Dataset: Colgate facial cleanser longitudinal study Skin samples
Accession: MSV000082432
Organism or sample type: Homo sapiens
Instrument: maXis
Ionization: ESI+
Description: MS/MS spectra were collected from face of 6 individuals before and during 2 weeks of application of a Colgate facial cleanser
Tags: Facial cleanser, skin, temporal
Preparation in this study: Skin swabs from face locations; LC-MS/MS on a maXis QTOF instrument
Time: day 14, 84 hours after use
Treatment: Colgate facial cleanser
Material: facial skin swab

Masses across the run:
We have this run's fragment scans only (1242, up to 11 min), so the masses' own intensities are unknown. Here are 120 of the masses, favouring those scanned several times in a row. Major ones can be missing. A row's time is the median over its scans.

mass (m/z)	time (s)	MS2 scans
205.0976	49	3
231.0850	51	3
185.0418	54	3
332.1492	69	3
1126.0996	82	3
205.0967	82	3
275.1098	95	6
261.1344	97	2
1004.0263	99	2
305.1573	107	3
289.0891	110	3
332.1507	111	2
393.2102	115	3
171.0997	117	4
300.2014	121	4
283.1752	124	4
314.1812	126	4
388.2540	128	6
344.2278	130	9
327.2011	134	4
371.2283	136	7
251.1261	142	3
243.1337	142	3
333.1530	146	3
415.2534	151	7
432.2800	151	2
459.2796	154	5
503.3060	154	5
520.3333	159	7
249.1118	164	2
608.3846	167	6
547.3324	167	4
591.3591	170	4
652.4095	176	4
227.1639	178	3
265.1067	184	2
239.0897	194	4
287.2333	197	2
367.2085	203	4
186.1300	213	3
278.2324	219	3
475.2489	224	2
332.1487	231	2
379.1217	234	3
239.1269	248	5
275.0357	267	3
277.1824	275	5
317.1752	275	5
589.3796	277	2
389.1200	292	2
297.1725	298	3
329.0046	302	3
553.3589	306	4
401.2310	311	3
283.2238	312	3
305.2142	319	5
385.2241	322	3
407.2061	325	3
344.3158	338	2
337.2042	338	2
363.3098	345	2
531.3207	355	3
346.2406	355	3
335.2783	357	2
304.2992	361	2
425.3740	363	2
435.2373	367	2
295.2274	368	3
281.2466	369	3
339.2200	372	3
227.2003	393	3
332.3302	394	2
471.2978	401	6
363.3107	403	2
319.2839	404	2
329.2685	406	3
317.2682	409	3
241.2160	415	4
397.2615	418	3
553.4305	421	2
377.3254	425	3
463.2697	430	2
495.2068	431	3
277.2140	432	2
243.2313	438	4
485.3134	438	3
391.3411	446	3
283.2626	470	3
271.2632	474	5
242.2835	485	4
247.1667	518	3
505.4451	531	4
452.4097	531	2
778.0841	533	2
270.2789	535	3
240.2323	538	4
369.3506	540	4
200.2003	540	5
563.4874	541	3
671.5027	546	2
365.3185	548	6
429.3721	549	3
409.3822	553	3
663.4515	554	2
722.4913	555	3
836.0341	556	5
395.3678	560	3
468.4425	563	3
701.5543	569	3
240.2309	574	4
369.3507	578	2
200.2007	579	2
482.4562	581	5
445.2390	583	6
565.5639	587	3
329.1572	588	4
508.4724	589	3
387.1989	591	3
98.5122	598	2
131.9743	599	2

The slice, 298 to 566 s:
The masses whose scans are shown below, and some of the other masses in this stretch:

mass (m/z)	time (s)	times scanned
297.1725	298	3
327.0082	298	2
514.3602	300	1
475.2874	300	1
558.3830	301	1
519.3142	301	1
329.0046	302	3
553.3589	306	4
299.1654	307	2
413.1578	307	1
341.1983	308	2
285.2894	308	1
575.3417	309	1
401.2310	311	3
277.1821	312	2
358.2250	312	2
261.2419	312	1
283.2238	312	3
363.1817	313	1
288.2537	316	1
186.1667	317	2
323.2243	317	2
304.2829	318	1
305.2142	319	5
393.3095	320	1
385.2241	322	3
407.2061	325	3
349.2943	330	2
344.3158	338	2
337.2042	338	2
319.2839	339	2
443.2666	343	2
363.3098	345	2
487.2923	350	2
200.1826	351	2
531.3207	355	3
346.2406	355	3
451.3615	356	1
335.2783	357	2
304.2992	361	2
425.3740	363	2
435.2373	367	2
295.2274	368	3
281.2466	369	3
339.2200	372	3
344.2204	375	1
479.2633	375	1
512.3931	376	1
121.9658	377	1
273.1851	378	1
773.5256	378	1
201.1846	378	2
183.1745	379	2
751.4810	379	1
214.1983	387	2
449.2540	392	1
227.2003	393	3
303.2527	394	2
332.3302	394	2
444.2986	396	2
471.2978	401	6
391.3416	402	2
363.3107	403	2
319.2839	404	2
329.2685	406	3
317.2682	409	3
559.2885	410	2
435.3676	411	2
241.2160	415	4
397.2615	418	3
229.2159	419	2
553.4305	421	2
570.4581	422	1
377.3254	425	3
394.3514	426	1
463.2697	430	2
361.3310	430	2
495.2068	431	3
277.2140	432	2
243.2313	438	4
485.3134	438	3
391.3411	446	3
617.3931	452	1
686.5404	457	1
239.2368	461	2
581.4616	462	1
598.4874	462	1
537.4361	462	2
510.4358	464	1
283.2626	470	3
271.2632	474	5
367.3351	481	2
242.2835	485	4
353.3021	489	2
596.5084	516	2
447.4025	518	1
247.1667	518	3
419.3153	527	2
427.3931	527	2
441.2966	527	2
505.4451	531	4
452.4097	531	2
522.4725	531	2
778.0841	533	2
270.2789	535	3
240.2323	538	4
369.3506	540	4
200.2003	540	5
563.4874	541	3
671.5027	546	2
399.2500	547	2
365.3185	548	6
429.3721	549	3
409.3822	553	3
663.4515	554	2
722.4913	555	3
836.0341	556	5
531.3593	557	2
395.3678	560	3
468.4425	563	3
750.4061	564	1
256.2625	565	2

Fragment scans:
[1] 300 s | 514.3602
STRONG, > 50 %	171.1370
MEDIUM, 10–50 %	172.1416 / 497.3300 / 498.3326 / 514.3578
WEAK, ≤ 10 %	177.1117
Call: Tentatively CCCCCCCC(=O)OCCOCCOCCOCCOCCOCCOCCOCCO or a related isomer (C24H48O10, [M+NH4]+). (p = 0.50).
Possible structures for C24H48O10 [M+NH4]+ (probability): CCCCCCCC(=O)OCCOCCOCCOCCOCCOCCOCCOCCO 42% | CCCCC(CC)C(=O)OCCOCCOCCOCCOCCOCCOCCOCCO 23% | not listed 35%
Assigned peaks: m/z 514.3578 C24H52NO10+ (precursor) | m/z 497.3300 C24H49O10+ (NH3 lost) | m/z 177.1117 C8H17O4+ | m/z 171.1370 C10H19O2+

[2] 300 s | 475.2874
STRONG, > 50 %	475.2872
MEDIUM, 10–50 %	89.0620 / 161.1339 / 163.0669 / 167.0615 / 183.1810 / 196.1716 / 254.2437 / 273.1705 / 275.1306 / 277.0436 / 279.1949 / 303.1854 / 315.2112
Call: Ion formula C22H44NaO9+; adduct and structure open. Another ion of the same compound would help confirm this.

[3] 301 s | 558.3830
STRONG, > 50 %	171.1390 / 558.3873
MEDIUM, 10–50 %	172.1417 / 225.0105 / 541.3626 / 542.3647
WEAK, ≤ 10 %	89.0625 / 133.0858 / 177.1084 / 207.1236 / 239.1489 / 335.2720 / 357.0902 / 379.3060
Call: Tentatively CCCCCCCC(=O)OCCOCCOCCOCCOCCOCCOCCOCCOCCO (C26H52O11, [M+NH4]+). A better scan would help confirm this. (p = 0.70).
Possible structures for C26H52O11 [M+NH4]+ (probability): CCCCCCCC(=O)OCCOCCOCCOCCOCCOCCOCCOCCOCCO 70% | CCCCC(CC)C(=O)OCCOCCOCCOCCOCCOCCOCCOCCOCCO 5% | not listed 25%
Assigned peaks: m/z 558.3873 C26H56NO11+ (precursor) | m/z 379.3060 C20H43O6+ | m/z 239.1489 C10H23O6+ | m/z 207.1236 C9H19O5+ | m/z 171.1390 C10H19O2+ | m/z 133.0858 C6H13O3+

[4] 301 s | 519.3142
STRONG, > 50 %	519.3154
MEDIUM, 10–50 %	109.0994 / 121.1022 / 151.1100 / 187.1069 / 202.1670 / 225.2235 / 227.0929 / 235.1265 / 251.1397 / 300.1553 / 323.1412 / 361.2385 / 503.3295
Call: Elutes with scan 1, and the two masses fit one molecule, C24H48O10, as [M+NH4]+ there and [M+Na]+ here. So this ion is probably C24H48NaO10+.

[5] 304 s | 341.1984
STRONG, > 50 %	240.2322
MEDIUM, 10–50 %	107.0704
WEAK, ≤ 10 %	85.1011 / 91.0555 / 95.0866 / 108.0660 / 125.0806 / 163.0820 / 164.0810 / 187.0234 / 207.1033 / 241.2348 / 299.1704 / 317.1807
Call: Ion formula C15H33O6S+; adduct and structure open. A better scan would help confirm this. Some main peaks are unassigned, so the spectrum may be mixed.

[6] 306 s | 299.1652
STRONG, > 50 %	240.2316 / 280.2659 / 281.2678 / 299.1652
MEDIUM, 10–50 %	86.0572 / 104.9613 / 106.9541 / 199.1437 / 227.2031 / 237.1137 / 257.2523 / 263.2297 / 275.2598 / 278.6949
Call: Ion formula probably C19H23O3+. A better scan would help confirm this. Some main peaks are unassigned, so the spectrum may be mixed.

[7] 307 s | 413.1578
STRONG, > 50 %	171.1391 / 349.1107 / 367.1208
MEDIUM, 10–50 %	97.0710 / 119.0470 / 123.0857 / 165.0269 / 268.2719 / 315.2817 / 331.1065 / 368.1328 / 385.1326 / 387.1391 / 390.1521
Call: By mass alone: 171.1391 C10H19O2+. No formula scored well. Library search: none.

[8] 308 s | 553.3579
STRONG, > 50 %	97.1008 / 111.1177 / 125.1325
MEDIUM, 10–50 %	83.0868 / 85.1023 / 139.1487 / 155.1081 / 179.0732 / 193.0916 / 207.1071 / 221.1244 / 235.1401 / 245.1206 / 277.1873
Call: By mass alone: 139.1487 C10H19+, 125.1325 C9H17+, 111.1177 C8H15+, 97.1008 C7H13+, 85.1023 C6H13+. No formula scored well. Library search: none.

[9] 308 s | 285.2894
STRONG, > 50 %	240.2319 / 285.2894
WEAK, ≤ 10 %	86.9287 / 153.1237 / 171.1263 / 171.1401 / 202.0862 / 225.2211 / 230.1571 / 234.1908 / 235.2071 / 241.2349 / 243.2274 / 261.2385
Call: Ion C17H37N2O+, likely [M+H]+ of C17H36N2O; structure open. (p = 0.73).
Possible structures for C17H36N2O [M+H]+ (probability): N-[3-(Dimethylamino)propyl]dodecanamide, CCCCCCCCCCCC(=O)NCCCN(C)C 38% | N-[2-(dimethylamino)ethyl]tridecanamide, CCCCCCCCCCCCC(=O)NCCN(C)C 7% | not listed 55%
Assigned peaks: m/z 285.2894 C17H37N2O+ (precursor) | m/z 240.2319 C15H30NO+ (C2H7N lost) | m/z 225.2211 C15H29O+ (C2H8N2 lost)

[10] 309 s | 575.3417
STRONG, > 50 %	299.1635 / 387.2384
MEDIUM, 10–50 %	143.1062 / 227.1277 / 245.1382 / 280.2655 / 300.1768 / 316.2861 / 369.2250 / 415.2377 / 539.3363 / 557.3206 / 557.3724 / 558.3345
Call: Ion formula C29H51O11+; adduct and structure open. A better scan would help confirm this. (p = 0.96).
Assigned peaks: m/z 387.2384 C20H35O7+ | m/z 369.2250 C20H33O6+ | m/z 299.1635 C19H23O3+ | m/z 245.1382 C12H21O5+ | m/z 227.1277 C12H19O4+ | m/z 143.1062 C8H15O2+

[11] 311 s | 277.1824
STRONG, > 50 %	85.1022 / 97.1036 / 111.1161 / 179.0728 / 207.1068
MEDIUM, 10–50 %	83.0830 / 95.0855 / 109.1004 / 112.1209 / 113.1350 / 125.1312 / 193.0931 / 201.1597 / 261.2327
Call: Ion formula probably C14H29O3S+. A better scan would help confirm this. Some main peaks are unassigned, so the spectrum may be mixed.

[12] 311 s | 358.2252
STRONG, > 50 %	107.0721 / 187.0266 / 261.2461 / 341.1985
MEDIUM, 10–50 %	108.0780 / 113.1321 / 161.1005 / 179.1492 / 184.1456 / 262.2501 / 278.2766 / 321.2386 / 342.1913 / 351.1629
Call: Ion formula C15H36NO6S+; adduct and structure open. A better scan would help confirm this. (p = 0.96).
Assigned peaks: m/z 342.1913 C14H32NO6S+ (CH4 lost) | m/z 341.1985 C15H33O6S+ (NH3 lost) | m/z 187.0266 C4H11O6S+ | m/z 161.1005 C8H17OS+ | m/z 113.1321 C8H17+

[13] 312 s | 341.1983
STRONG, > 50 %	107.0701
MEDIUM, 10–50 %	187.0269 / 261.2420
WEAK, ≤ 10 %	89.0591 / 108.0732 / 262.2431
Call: Tentatively 2-(2-undecoxyethoxy)ethyl hydrogen sulfate, CCCCCCCCCCCOCCOCCOS(=O)(=O)O or a related isomer (C15H32O6S, [M+H]+). (p = 0.59). Likely class: Organic sulfuric acids and derivatives.
Assigned peaks: m/z 261.2420 C15H33O3+ (SO3 lost) | m/z 187.0269 C4H11O6S+ | m/z 107.0701 C4H11O3+ | m/z 89.0591 C4H9O2+

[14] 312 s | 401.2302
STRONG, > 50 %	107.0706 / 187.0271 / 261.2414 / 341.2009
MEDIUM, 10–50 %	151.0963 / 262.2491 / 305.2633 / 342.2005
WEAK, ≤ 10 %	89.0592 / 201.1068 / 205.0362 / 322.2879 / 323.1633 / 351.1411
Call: Ion formula probably C24H33O5+. A better scan would help confirm this. Some main peaks are unassigned, so the spectrum may be mixed.

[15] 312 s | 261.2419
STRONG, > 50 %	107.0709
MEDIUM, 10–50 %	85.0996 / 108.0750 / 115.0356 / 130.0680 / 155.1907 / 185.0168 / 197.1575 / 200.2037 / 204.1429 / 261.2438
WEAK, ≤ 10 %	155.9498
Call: Ion formula probably C15H33O3+.

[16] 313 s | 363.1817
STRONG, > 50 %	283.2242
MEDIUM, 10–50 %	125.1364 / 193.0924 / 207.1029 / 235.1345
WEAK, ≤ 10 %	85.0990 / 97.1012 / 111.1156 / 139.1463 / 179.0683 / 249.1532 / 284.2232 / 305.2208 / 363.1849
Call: Ion C15H32NaO6S+, likely [M+Na]+ of C15H32O6S; structure open. A better scan would help confirm this. (p = 0.77).
Possible structures for C15H32O6S [M+Na]+ (probability): 2-(2-undecoxyethoxy)ethyl hydrogen sulfate, CCCCCCCCCCCOCCOCCOS(=O)(=O)O 18% | (3-dodecoxy-2-hydroxypropyl) hydrogen sulfate, CCCCCCCCCCCCOCC(O)COS(=O)(=O)O 9% | (2-dodecoxy-3-hydroxypropyl) hydrogen sulfate, CCCCCCCCCCCCOC(CO)COS(=O)(=O)O 3% | not listed 70%
Assigned peaks: m/z 363.1849 C15H32NaO6S+ (precursor) | m/z 283.2242 C15H32NaO3+ (SO3 lost) | m/z 249.1532 C12H25O3S+ | m/z 235.1345 C11H23O3S+ | m/z 207.1029 C9H19O3S+ | m/z 111.1156 C8H15+ | m/z 97.1012 C7H13+

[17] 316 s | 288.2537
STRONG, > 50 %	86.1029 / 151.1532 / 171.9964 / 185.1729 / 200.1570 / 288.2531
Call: Ion formula probably C16H34NO3+.

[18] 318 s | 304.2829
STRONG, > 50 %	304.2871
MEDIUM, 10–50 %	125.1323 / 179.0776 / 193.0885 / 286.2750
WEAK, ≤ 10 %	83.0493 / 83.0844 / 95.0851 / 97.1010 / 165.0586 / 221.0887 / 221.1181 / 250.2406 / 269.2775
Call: By mass alone: 97.1010 C7H13+, 95.0851 C7H11+, 83.0844 C6H11+. No formula scored well. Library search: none.

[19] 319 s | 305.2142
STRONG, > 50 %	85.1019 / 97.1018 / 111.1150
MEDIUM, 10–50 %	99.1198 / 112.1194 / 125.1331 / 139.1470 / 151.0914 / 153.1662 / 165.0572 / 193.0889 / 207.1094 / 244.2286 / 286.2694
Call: Ion formula probably C16H33O3S+. A better scan would help confirm this.

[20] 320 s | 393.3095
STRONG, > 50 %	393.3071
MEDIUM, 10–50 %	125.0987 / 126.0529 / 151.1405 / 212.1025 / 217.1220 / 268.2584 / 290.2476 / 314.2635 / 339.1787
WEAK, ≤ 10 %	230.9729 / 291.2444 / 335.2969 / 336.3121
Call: Ion formula probably C21H42N2NaO3+. A better scan would help confirm this.

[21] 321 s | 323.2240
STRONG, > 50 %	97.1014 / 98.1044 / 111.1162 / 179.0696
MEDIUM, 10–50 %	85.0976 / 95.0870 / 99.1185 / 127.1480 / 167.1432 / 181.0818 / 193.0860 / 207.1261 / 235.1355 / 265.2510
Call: By mass alone: 127.1480 C9H19+, 111.1162 C8H15+, 97.1014 C7H13+. No formula scored well. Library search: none.

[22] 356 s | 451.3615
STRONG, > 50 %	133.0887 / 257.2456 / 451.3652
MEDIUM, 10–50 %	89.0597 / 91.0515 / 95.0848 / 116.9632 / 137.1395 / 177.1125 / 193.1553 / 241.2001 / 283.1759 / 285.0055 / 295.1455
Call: Ion formula probably C24H51O7+. Possibly formed in the source. Some main peaks are unassigned, so the spectrum may be mixed.

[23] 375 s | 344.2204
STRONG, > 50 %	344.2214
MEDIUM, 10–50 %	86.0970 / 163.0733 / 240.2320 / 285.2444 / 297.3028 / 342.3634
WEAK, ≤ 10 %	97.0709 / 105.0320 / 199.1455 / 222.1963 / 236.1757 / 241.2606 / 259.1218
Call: By mass alone: 86.0970 C5H12N+. No formula scored well. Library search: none.

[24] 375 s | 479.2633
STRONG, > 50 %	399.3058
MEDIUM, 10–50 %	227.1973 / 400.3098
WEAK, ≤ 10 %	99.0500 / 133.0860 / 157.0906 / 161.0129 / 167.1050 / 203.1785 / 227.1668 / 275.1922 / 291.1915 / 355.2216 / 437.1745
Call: Ion formula probably C21H44NaO8S+. (p = 0.60).
Possible structures for C21H44O8S [M+Na]+ (probability): CCCCCCCCCCCCCOCCOCCOCCOCCOS(=O)(=O)O 29% | not listed 71%
Assigned peaks: m/z 399.3058 C21H44NaO5+ (SO3 lost)

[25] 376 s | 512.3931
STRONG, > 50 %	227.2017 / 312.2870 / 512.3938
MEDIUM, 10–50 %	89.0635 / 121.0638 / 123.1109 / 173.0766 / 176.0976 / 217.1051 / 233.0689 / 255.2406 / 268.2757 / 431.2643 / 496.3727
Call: Ion formula probably C29H54NO6+.

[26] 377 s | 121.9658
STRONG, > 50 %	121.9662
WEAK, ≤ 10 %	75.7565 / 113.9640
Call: Likely inorganic or metal-containing ion. A better scan would help confirm this. (p = 0.70)

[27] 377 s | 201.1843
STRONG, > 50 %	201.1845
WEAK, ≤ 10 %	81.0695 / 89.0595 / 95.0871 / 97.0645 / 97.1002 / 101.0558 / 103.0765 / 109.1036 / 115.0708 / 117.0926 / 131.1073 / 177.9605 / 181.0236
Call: Ion C12H25O2+, likely [M+H]+ of C12H24O2; structure open. (p = 0.93). Likely class: Fatty Acyls. A better scan would help confirm this.
Assigned peaks: m/z 201.1845 C12H25O2+ (precursor) | m/z 131.1073 C7H15O2+ (C5H10 lost) | m/z 103.0765 C5H11O2+ (C7H14 lost) | m/z 97.1002 C7H13+ | m/z 97.0645 C6H9O+ | m/z 81.0695 C6H9+

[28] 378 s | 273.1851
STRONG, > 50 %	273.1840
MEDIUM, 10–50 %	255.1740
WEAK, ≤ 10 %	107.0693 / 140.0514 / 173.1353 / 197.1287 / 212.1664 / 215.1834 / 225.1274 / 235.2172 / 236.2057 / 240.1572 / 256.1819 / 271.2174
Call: Tentatively Galaxolidone, CC1COC(=O)c2cc3c(cc21)C(C)(C)C(C)C3(C)C (C18H24O2, [M+H]+). (p = 0.56).
Possible structures for C18H24O2 [M+H]+ (probability): Galaxolidone, CC1COC(=O)c2cc3c(cc21)C(C)(C)C(C)C3(C)C 56% | not listed 44%
Assigned peaks: m/z 273.1840 C18H25O2+ (precursor) | m/z 255.1740 C18H23O+ (H2O lost) | m/z 225.1274 C16H17O+

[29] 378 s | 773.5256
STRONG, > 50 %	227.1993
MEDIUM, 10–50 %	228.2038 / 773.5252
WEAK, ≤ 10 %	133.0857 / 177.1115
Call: [M+H]+ of C38H76O15; probably CCCCCCCCCCCC(=O)OCCOCCOCCOCCOCCOCCOCCOCCOCCOCCOCCOCCOCCO or a near isomer. (p = 0.71). Likely class: Fatty Acyls.
Assigned peaks: m/z 773.5252 C38H77O15+ (precursor) | m/z 227.1993 C14H27O2+

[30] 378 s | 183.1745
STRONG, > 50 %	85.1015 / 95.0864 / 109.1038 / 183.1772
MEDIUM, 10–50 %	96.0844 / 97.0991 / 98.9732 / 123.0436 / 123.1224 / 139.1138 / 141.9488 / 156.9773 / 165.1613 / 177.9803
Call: By mass alone: 95.0864 C7H11+, 85.1015 C6H13+. No formula scored well. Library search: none.

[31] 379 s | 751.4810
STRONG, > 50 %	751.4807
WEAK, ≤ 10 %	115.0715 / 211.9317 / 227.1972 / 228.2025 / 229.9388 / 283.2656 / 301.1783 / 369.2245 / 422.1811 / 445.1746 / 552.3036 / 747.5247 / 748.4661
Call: Ion formula C36H72NaO14+; adduct and structure open. Another ion of the same compound would help confirm this.

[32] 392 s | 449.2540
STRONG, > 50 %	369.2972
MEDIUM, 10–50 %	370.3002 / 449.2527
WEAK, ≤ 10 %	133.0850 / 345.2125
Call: [M+Na]+ of C20H42O7S; probably 2-[2-(2-tetradecoxyethoxy)ethoxy]ethyl hydrogen sulfate, CCCCCCCCCCCCCCOCCOCCOCCOS(=O)(=O)O or a near isomer. (p = 0.78). Likely class: Organic sulfuric acids and derivatives.
Assigned peaks: m/z 449.2527 C20H42NaO7S+ (precursor) | m/z 369.2972 C20H42NaO4+ (SO3 lost) | m/z 133.0850 C6H13O3+

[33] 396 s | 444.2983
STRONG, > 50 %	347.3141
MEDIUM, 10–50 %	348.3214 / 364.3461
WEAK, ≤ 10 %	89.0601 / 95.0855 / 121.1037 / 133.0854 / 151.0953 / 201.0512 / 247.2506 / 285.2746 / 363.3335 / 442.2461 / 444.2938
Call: Appears at about the same time as scan 32, and the two masses fit one molecule, C20H42O7S, as [M+Na]+ there and [M+NH4]+ here. So this ion is probably C20H46NO7S+.
Possible structures for C20H42O7S [M+NH4]+ (probability): 2-[2-(2-tetradecoxyethoxy)ethoxy]ethyl hydrogen sulfate, CCCCCCCCCCCCCCOCCOCCOCCOS(=O)(=O)O 50% | not listed 50%
Assigned peaks: m/z 444.2938 C20H46NO7S+ (precursor) | m/z 347.3141 C20H43O4+ (H3NO3S lost) | m/z 151.0953 C6H15O4+ | m/z 95.0855 C7H11+ | m/z 89.0601 C4H9O2+

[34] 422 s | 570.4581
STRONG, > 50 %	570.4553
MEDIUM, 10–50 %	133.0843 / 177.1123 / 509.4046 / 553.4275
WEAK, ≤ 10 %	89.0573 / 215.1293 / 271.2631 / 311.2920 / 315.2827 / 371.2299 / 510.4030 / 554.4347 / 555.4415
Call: Ion formula C29H64NO9+; adduct and structure open. (p = 0.97). Likely class: Organooxygen compounds.
Assigned peaks: m/z 570.4553 C29H64NO9+ (precursor) | m/z 553.4275 C29H61O9+ (NH3 lost) | m/z 510.4030 C26H56NO8+ (C3H8O lost) | m/z 509.4046 C27H57O8+ (C2H7NO lost) | m/z 371.2299 C16H35O9+ | m/z 311.2920 C20H39O2+ | m/z 271.2631 C17H35O2+ | m/z 177.1123 C8H17O4+

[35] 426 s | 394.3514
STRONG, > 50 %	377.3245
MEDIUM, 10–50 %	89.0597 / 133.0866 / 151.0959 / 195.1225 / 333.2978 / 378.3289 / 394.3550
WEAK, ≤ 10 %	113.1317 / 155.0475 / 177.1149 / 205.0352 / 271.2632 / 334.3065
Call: Ion C21H48NO5+, likely [M+NH4]+ of C21H44O5; structure open. (p = 0.95). Likely class: Organooxygen compounds.
Possible structures for C21H44O5 [M+NH4]+ (probability): 2-[2-[2-(2-tridecoxyethoxy)ethoxy]ethoxy]ethanol, CCCCCCCCCCCCCOCCOCCOCCOCCO 24% | 2-[2-[2-[2-(11-methyldodecoxy)ethoxy]ethoxy]ethoxy]ethanol, CC(C)CCCCCCCCCCOCCOCCOCCOCCO 10% | CCCCCCCCCC(C)CCOCCOCCOCCOCCO (in silico) 3% | not listed 63%
Assigned peaks: m/z 394.3550 C21H48NO5+ (precursor) | m/z 377.3245 C21H45O5+ (NH3 lost) | m/z 333.2978 C19H41O4+ (C2H7NO lost) | m/z 195.1225 C8H19O5+ | m/z 151.0959 C6H15O4+ | m/z 113.1317 C8H17+

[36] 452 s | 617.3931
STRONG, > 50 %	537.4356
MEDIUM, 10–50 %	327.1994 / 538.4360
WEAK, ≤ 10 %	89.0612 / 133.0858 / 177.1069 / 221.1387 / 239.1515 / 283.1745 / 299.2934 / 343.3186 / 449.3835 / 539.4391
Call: Ion formula probably C29H61O11S+. Another ion of the same compound would help confirm this. (p = 0.70).
Assigned peaks: m/z 537.4356 C29H61O8+ (SO3 lost) | m/z 449.3835 C25H53O6+ | m/z 343.3186 C21H43O3+ | m/z 299.2934 C19H39O2+ | m/z 133.0858 C6H13O3+

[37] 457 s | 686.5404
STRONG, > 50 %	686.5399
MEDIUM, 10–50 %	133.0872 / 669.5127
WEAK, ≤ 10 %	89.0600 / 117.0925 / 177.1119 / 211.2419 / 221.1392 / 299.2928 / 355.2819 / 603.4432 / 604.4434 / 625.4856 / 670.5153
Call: Ion formula C35H76NO11+; adduct and structure open. (p = 0.99). Likely class: Organooxygen compounds.
Assigned peaks: m/z 686.5399 C35H76NO11+ (precursor) | m/z 669.5127 C35H73O11+ (NH3 lost) | m/z 625.4856 C33H69O10+ (C2H7NO lost) | m/z 355.2819 C21H39O4+ | m/z 299.2928 C19H39O2+ | m/z 221.1392 C10H21O5+ | m/z 211.2419 C15H31+ | m/z 177.1119 C8H17O4+ | m/z 89.0600 C4H9O2+

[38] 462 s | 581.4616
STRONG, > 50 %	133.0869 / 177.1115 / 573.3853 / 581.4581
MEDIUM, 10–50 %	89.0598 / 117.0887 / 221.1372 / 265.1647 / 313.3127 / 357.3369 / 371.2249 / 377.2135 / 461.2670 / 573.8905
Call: Ion C31H65O9+, likely [M+H]+ of C31H64O9; structure open. (p = 0.90).
Possible structures for C31H64O9 [M+H]+ (probability): CCCCCCCCCCCCCCCOCCOCCOCCOCCOCCOCCOCCOCCO 31% | CCCCCCCCCCCCCOCC(C)OCC(C)OCCOCCOCCOCCOCCOCCO 5% | not listed 64%
Assigned peaks: m/z 581.4581 C31H65O9+ (precursor) | m/z 371.2249 C16H35O9+ | m/z 357.3369 C22H45O3+ | m/z 265.1647 C12H25O6+

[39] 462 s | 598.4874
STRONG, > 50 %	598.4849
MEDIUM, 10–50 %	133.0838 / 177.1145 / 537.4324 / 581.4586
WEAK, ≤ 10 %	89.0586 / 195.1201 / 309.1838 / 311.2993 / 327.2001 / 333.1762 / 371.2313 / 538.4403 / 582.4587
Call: Comes out with scan 38, and the two masses fit one molecule, C31H64O9, as [M+H]+ there and [M+NH4]+ here. The ion is then C31H68NO9+.
Assigned peaks: m/z 598.4849 C31H68NO9+ (precursor) | m/z 582.4587 C30H64NO9+ (CH4 lost) | m/z 581.4586 C31H65O9+ (NH3 lost) | m/z 537.4324 C29H61O8+ (C2H7NO lost) | m/z 327.2001 C14H31O8+

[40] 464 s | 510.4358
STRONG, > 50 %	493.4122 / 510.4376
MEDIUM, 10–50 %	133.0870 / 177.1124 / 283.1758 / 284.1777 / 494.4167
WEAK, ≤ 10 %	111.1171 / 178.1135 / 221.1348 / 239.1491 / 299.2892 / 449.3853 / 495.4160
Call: Tentatively CCCCCCCCCCCCCCCOCCOCCOCCOCCOCCOCCO or a related isomer (C27H56O7, [M+NH4]+). (p = 0.61). Likely class: Organooxygen compounds.
Assigned peaks: m/z 510.4376 C27H60NO7+ (precursor) | m/z 493.4122 C27H57O7+ (NH3 lost) | m/z 449.3853 C25H53O6+ (C2H7NO lost) | m/z 283.1758 C12H27O7+ | m/z 239.1491 C10H23O6+ | m/z 111.1171 C8H15+

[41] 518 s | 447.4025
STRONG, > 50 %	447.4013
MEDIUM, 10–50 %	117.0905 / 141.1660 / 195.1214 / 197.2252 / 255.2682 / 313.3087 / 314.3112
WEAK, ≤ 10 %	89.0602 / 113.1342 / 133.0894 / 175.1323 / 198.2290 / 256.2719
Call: Ion C26H55O5+, likely [M+H]+ of C26H54O5; structure open. (p = 0.93). Likely class: Organooxygen compounds.
Possible structures for C26H54O5 [M+H]+ (probability): CCCCCCCCCCCCCCOCC(C)OCC(C)OCC(C)OCC(C)O (in silico) 9% | CCCCCCCCCCC(CCC)OC(C)COC(C)COC(C)COC(C)CO 5% | not listed 86%
Assigned peaks: m/z 447.4013 C26H55O5+ (precursor) | m/z 313.3087 C20H41O2+ | m/z 255.2682 C17H35O+ | m/z 197.2252 C14H29+ | m/z 195.1214 C8H19O5+ | m/z 175.1323 C9H19O3+ | m/z 117.0905 C6H13O2+

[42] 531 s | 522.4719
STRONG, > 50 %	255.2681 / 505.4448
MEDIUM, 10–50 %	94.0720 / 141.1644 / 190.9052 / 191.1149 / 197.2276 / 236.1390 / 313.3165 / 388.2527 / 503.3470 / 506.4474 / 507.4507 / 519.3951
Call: Ion formula probably C29H64NO6+. Another ion of the same compound would help confirm this. (p = 0.86).
Assigned peaks: m/z 505.4448 C29H61O6+ (NH3 lost) | m/z 255.2681 C17H35O+ | m/z 197.2276 C14H29+ | m/z 141.1644 C10H21+

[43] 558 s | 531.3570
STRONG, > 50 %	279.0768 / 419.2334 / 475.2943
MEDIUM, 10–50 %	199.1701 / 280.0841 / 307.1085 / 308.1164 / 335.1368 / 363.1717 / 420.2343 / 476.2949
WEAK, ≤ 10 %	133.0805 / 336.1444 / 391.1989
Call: Ion C32H52O4P+, likely [M+H]+ of C32H51O4P; structure open. (p = 0.94).
Possible structures for C32H51O4P [M+H]+ (probability): CCOP(=O)(Oc1c(C(C)(C)C)cc(C)cc1C(C)(C)C)Oc1c(C(C)(C)C)cc(C)cc1C(C)(C)C (in silico) 9% | bis(2,4-ditert-butyl-6-methylphenyl) ethyl phosphate, CCOP(=O)(Oc1c(C)cc(C(C)(C)C)cc1C(C)(C)C)Oc1c(C)cc(C(C)(C)C)cc1C(C)(C)C 8% | not listed 83%
Assigned peaks: m/z 475.2943 C28H44O4P+ (C4H8 lost) | m/z 419.2334 C24H36O4P+ | m/z 363.1717 C20H28O4P+ | m/z 307.1085 C16H20O4P+ | m/z 279.0768 C14H16O4P+

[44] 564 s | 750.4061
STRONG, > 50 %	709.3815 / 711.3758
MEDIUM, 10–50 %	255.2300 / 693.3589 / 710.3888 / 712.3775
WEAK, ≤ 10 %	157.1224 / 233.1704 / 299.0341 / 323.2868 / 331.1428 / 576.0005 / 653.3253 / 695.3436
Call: The ion is best explained as C42H50F2N9O2+.
Assigned peaks: m/z 709.3815 C40H47F2N8O2+ (C2H3N lost) | m/z 157.1224 C9H17O2+

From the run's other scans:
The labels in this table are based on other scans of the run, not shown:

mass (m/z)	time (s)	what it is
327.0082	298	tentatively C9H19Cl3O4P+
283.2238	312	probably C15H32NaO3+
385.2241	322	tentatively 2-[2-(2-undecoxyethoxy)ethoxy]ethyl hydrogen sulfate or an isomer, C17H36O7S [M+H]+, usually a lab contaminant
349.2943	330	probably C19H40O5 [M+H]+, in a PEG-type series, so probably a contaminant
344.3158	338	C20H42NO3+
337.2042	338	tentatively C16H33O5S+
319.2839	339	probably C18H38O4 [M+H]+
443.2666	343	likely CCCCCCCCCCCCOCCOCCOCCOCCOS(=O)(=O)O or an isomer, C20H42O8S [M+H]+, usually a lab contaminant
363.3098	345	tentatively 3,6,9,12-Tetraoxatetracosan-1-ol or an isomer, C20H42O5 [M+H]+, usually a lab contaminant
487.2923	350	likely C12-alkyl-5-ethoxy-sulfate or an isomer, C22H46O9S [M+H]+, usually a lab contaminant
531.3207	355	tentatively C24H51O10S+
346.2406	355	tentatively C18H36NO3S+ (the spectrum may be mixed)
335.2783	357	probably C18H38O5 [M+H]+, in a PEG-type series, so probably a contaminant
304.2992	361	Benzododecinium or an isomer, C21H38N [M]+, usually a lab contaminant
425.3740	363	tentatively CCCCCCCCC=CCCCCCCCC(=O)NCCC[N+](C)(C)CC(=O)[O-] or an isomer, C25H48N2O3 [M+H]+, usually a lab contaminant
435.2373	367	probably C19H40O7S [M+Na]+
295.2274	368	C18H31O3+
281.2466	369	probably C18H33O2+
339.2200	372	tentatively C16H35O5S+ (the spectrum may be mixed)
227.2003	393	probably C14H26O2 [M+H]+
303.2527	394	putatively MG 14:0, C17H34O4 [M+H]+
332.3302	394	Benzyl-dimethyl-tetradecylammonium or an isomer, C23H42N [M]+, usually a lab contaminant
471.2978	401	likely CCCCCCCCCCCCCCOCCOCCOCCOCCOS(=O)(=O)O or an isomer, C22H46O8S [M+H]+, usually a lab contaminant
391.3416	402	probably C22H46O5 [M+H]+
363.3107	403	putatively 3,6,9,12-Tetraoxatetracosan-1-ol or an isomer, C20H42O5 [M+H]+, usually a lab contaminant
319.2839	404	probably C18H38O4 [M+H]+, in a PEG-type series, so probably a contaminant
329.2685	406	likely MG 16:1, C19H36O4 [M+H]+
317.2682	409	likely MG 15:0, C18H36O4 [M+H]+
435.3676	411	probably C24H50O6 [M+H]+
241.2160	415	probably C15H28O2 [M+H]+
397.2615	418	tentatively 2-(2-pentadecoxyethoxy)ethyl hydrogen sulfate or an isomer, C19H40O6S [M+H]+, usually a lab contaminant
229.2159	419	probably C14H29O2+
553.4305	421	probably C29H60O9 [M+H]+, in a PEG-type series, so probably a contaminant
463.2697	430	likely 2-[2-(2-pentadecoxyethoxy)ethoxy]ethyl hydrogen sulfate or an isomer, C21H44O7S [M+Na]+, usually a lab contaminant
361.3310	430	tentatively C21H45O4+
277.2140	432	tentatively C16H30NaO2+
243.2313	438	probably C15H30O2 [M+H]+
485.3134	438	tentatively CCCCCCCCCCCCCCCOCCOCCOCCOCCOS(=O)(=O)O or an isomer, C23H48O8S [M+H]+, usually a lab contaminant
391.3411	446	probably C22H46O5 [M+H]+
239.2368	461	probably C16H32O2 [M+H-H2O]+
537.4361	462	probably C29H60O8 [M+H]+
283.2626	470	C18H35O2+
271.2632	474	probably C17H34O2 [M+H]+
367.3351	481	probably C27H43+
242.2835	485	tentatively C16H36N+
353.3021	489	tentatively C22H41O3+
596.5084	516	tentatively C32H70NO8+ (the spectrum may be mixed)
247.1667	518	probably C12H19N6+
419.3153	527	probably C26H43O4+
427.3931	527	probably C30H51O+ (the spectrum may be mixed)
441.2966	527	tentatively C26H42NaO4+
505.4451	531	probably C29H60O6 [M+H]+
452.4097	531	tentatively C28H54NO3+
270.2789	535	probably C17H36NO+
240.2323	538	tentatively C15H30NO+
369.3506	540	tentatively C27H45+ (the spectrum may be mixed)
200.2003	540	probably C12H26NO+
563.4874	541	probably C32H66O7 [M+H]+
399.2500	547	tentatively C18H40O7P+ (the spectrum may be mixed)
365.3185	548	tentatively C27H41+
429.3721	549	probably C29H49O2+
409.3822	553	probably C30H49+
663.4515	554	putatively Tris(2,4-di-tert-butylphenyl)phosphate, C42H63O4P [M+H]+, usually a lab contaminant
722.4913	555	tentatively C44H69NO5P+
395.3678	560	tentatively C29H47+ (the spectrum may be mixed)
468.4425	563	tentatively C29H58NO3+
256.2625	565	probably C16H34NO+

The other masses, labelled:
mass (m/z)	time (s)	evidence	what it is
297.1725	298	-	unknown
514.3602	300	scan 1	tentatively CCCCCCCC(=O)OCCOCCOCCOCCOCCOCCOCCOCCO or an isomer, C24H48O10 [M+NH4]+, usually a lab contaminant
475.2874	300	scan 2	probably C22H44NaO9+
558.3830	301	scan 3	tentatively CCCCCCCC(=O)OCCOCCOCCOCCOCCOCCOCCOCCOCCO, C26H52O11 [M+NH4]+, usually a lab contaminant
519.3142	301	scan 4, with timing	probably [M+Na]+ of the molecule that gives 514.3602 (tentatively CCCCCCCC(=O)OCCOCCOCCOCCOCCOCCOCCOCCO or an isomer), usually a lab contaminant
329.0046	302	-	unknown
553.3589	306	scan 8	unknown
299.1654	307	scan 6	tentatively C19H23O3+ (the spectrum may be mixed)
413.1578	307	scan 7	unknown
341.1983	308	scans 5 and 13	tentatively 2-(2-undecoxyethoxy)ethyl hydrogen sulfate or an isomer, C15H32O6S [M+H]+, usually a lab contaminant
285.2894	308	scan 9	probably C17H36N2O [M+H]+
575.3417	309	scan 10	probably C29H51O11+
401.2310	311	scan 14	tentatively C24H33O5+ (the spectrum may be mixed)
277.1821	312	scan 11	tentatively C14H29O3S+ (the spectrum may be mixed)
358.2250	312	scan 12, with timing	probably [M+NH4]+ of the molecule that gives 341.1983 (tentatively 2-(2-undecoxyethoxy)ethyl hydrogen sulfate or an isomer), usually a lab contaminant
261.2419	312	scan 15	tentatively C15H33O3+, in a PEG-type series, so probably a contaminant
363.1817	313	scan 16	probably C15H32O6S [M+Na]+
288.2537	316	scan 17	tentatively C16H34NO3+
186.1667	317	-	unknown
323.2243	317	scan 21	unknown
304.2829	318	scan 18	unknown
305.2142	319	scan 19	tentatively C16H33O3S+
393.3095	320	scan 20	tentatively C21H42N2NaO3+
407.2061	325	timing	probably [M+Na]+ of the molecule that gives 385.2241 (C17H36O7S), usually a lab contaminant
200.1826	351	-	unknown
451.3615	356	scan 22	tentatively C24H51O7+ (the spectrum may be mixed)
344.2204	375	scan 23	unknown
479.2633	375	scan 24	tentatively C21H44NaO8S+
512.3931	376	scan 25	tentatively C29H54NO6+
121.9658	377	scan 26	probably an inorganic or metal-containing ion
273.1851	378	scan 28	tentatively Galaxolidone, C18H24O2 [M+H]+, usually a lab contaminant
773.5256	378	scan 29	likely CCCCCCCCCCCC(=O)OCCOCCOCCOCCOCCOCCOCCOCCOCCOCCOCCOCCOCCO or an isomer, C38H76O15 [M+H]+, usually a lab contaminant
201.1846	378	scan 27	probably C12H24O2 [M+H]+
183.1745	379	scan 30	unknown
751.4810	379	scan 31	probably C36H72NaO14+
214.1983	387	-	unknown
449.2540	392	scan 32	likely 2-[2-(2-tetradecoxyethoxy)ethoxy]ethyl hydrogen sulfate or an isomer, C20H42O7S [M+Na]+, usually a lab contaminant
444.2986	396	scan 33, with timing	probably [M+NH4]+ of the molecule that gives 449.2540 (C20H42O7S), usually a lab contaminant
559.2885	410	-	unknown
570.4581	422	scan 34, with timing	probably [M+NH4]+ of the molecule that gives 553.4305 (C29H60O9), in a PEG-type series, so probably a contaminant
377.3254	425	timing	probably [M+H]+ of the molecule that gives 394.3514 (C21H44O5)
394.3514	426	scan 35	probably C21H44O5 [M+NH4]+
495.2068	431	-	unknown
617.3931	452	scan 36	tentatively C29H61O11S+
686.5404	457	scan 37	C35H76NO11+
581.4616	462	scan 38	probably C31H64O9 [M+H]+
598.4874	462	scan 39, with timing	probably [M+NH4]+ of the molecule that gives 581.4616 (C31H64O9)
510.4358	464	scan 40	tentatively CCCCCCCCCCCCCCCOCCOCCOCCOCCOCCOCCO or an isomer, C27H56O7 [M+NH4]+, usually a lab contaminant
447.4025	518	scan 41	probably C26H54O5 [M+H]+
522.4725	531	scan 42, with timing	probably [M+NH4]+ of the molecule that gives 505.4451 (C29H60O6)
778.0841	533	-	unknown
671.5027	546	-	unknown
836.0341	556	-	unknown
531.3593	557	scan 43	probably C32H51O4P [M+H]+
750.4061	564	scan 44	C42H50F2N9O2+

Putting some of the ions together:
- At 300 s, 2 masses probably come from one molecule, tentatively CCCCCCCC(=O)OCCOCCOCCOCCOCCOCCOCCOCCO or an isomer (C24H48O10), usually a lab contaminant: 514.3602 [M+NH4]+ and 519.3142 [M+Na]+.
- At 308 s, 2 masses probably come from one molecule, tentatively 2-(2-undecoxyethoxy)ethyl hydrogen sulfate or an isomer (C15H32O6S), usually a lab contaminant: 341.1983 [M+H]+ and 358.2250 [M+NH4]+.
- At 322 s, 2 masses probably come from one molecule, tentatively 2-[2-(2-undecoxyethoxy)ethoxy]ethyl hydrogen sulfate or an isomer (C17H36O7S), usually a lab contaminant: 385.2241 [M+H]+ and 407.2061 [M+Na]+.
- At 392 s, 2 masses probably come from one molecule, likely 2-[2-(2-tetradecoxyethoxy)ethoxy]ethyl hydrogen sulfate or an isomer (C20H42O7S), usually a lab contaminant: 449.2540 [M+Na]+ and 444.2986 [M+NH4]+.
- At 421 s, 2 masses probably come from one molecule, C29H60O9, in a PEG-type series, so probably a contaminant: 553.4305 [M+H]+ and 570.4581 [M+NH4]+.
- At 426 s, 2 masses probably come from one molecule, C21H44O5: 394.3514 [M+NH4]+ and 377.3254 [M+H]+.
- At 462 s, 2 masses probably come from one molecule, C31H64O9: 581.4616 [M+H]+ and 598.4874 [M+NH4]+.
- At 531 s, 2 masses probably come from one molecule, C29H60O6: 505.4451 [M+H]+ and 522.4725 [M+NH4]+.